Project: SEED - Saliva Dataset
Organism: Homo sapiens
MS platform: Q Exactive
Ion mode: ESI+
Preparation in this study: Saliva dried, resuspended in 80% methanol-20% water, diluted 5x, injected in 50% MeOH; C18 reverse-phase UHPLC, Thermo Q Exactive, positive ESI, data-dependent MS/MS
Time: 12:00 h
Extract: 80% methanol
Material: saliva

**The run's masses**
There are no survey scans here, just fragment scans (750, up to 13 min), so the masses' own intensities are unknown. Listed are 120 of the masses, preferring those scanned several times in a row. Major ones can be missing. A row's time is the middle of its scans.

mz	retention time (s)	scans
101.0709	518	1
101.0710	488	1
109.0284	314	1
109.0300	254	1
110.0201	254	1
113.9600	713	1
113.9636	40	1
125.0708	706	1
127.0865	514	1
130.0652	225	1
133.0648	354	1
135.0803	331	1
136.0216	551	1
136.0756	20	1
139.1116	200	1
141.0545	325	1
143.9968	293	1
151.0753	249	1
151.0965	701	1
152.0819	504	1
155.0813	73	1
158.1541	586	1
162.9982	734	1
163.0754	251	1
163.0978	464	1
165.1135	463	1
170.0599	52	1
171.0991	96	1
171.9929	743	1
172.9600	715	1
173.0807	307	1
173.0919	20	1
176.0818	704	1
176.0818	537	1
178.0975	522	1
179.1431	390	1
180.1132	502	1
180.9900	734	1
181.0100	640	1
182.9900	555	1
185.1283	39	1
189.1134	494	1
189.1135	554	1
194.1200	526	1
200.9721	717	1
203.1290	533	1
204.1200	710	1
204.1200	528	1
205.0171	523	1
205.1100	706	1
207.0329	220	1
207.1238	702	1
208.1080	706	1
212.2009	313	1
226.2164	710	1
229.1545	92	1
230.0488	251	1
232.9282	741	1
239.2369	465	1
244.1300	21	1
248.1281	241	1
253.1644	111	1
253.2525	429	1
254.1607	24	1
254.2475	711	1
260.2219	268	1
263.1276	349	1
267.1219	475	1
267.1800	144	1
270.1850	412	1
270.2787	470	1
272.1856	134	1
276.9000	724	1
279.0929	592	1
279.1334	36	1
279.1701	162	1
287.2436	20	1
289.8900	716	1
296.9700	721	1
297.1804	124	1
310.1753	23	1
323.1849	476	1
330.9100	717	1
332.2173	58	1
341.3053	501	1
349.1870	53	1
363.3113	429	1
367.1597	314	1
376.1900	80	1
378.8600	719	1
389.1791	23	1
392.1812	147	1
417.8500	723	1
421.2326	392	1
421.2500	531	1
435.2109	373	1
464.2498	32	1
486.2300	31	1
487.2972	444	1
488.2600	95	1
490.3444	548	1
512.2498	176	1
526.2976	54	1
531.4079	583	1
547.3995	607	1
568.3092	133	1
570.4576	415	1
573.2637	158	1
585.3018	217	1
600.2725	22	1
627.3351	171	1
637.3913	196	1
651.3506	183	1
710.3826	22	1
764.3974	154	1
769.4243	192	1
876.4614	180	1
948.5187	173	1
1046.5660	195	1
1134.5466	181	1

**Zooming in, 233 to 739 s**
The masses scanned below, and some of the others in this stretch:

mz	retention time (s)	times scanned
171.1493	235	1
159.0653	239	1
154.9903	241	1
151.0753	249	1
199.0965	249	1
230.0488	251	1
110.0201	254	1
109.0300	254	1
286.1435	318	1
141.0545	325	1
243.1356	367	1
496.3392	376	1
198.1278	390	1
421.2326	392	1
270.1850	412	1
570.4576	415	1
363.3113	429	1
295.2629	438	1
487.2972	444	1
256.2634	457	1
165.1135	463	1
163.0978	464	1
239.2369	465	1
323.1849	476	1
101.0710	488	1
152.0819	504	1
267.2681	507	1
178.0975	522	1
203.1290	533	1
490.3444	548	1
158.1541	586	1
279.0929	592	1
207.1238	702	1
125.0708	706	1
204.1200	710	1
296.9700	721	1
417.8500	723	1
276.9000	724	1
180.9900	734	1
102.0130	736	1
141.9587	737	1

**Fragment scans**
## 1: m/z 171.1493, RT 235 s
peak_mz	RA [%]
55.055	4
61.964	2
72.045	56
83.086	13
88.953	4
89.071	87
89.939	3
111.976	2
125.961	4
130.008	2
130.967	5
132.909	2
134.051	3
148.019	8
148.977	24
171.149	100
Likely formula C9H18N2O ([M+H]+, ion C9H19N2O+). This scan alone may not settle the call.
Fragment ions: 55.055: C4H7+ | 72.045: C3H6NO+ (C6H13N lost) | 83.086: C6H11+ (C3H8N2O lost) | 89.071: C3H9N2O+ (C6H10 lost) | 171.149: C9H19N2O+ (precursor)
Possible structures for C9H18N2O [M+H]+ (probability): 3-Cyclohexyl-1,1-dimethylurea, CN(C)C(=O)NC1CCCCC1 0.45 | something else 0.55

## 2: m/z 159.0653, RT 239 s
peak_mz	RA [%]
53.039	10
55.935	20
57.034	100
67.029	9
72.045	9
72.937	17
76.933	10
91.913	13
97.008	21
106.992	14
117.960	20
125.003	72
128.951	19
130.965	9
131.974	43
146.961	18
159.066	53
The ion is C7H11O4+. This scan alone may not settle the call.

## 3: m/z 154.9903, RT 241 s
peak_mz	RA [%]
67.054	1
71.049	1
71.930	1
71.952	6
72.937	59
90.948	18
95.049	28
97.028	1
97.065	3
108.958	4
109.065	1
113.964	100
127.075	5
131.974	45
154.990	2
Reads as inorganic or metal-containing ion.

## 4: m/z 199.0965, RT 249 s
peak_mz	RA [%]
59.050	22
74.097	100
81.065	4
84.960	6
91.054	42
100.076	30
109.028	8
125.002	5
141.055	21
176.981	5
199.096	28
Likely formula C10H14O4 ([M+H]+, ion C10H15O4+).

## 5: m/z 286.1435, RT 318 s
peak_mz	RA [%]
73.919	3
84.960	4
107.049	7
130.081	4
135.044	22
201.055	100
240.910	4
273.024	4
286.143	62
The ion is C17H20NO3+. Class: Benzodioxoles.
Fragment ions: 107.049: C7H7O+ | 135.044: C8H7O2+ | 201.055: C12H9O3+ (C5H11N lost) | 286.143: C17H20NO3+ (precursor)

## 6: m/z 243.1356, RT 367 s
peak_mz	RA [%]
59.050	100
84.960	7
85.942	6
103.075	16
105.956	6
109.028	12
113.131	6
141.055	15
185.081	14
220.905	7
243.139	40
The ion is C14H20NaO2+. Another ion of the same compound would help confirm this.
Fragment ions: 59.050: C3H7O+ | 103.075: C5H11O2+ | 109.028: C6H5O2+

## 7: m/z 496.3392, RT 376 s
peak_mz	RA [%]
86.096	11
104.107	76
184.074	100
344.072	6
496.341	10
The ion is C24H51NO7P+.
Fragment ions: 86.096: C5H12N+ | 104.107: C5H14NO+ | 184.074: C5H15NO4P+ | 496.341: C24H51NO7P+ (precursor)

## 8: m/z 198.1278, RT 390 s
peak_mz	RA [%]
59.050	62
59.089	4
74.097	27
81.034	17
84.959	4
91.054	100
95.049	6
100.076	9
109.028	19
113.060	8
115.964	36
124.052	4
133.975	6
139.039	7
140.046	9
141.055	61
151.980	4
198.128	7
The ion is C14H16N+. This scan alone may not settle the call. Much of the strong signal is not assigned to this ion.

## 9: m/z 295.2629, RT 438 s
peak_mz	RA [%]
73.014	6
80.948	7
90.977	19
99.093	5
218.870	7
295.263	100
Ion formula probably C19H35O2+.

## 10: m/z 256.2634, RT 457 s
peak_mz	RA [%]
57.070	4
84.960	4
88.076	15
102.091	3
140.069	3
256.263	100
Likely formula C16H33NO ([M+H]+, ion C16H34NO+).
Fragment ions: 57.070: C4H9+ | 88.076: C4H10NO+ | 102.091: C5H12NO+ | 256.263: C16H34NO+ (precursor)
Possible structures for C16H33NO [M+H]+ (probability): 4-Dodecylmorpholine, CCCCCCCCCCCCN1CCOCC1 0.47 | Palmitamide, CCCCCCCCCCCCCCCC(N)=O 0.11 | something else 0.42

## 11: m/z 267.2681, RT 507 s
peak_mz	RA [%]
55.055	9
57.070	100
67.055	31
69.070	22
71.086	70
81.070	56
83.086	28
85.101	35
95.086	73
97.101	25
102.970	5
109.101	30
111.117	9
The ion is C18H35O+. Class: Fatty Acyls.
Fragment ions: 55.055: C4H7+ | 57.070: C4H9+ | 67.055: C5H7+ | 69.070: C5H9+ | 71.086: C5H11+ | 81.070: C6H9+ | 83.086: C6H11+ | 85.101: C6H13+ | 95.086: C7H11+ | 97.101: C7H13+ | 109.101: C8H13+ | 111.117: C8H15+

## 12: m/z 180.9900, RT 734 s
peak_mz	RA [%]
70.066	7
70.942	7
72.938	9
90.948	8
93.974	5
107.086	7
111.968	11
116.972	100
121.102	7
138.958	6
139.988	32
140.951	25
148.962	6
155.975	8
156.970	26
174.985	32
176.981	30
Reads as inorganic or metal-containing ion.

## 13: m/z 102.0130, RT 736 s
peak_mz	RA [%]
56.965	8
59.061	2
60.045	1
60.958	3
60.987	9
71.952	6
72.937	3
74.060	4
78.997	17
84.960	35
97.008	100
Reads as inorganic or metal-containing ion.

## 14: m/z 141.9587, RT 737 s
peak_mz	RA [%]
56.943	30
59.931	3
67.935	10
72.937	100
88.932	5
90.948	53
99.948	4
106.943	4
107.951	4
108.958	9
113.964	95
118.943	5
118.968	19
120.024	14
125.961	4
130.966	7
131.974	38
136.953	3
Reads as inorganic or metal-containing ion.

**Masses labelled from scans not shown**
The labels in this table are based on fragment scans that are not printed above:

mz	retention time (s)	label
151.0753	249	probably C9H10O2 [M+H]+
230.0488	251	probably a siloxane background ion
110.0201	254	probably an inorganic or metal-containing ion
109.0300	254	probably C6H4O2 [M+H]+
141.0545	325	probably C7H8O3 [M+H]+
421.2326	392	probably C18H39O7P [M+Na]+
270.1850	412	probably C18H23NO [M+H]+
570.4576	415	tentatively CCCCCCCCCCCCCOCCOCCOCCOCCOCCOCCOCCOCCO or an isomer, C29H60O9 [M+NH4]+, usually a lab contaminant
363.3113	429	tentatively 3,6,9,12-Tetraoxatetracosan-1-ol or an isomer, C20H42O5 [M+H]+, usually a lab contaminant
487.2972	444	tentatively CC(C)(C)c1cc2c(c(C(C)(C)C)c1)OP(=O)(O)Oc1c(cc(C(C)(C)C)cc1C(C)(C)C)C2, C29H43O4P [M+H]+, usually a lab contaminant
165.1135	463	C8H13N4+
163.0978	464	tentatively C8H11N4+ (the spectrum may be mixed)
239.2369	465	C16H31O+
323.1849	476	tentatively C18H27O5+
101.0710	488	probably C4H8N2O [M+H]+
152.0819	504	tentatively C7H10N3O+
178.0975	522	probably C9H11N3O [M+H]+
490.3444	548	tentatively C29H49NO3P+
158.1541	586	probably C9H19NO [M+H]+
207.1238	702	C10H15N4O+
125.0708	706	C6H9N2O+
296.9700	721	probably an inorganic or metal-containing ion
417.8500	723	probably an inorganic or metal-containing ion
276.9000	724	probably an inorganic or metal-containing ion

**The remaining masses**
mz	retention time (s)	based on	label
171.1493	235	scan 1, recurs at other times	probably C9H18N2O [M+H]+ (perhaps background, or a peak's tail)
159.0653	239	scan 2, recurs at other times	probably C7H11O4+ (perhaps background, or a peak's tail)
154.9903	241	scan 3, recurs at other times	probably an inorganic or metal-containing ion (perhaps background, or a peak's tail)
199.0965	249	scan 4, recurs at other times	probably C10H14O4 [M+H]+ (perhaps background, or a peak's tail)
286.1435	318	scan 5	C17H20NO3+
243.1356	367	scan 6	probably C14H20NaO2+
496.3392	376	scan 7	C24H51NO7P+
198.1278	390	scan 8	probably C14H16N+ (the spectrum may be mixed)
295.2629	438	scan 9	tentatively C19H35O2+
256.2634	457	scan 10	probably C16H33NO [M+H]+
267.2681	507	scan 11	C18H35O+
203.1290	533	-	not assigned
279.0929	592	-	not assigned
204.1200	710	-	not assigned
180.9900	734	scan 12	probably an inorganic or metal-containing ion
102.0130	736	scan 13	probably an inorganic or metal-containing ion
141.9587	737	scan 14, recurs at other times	probably an inorganic or metal-containing ion (perhaps background, or a peak's tail)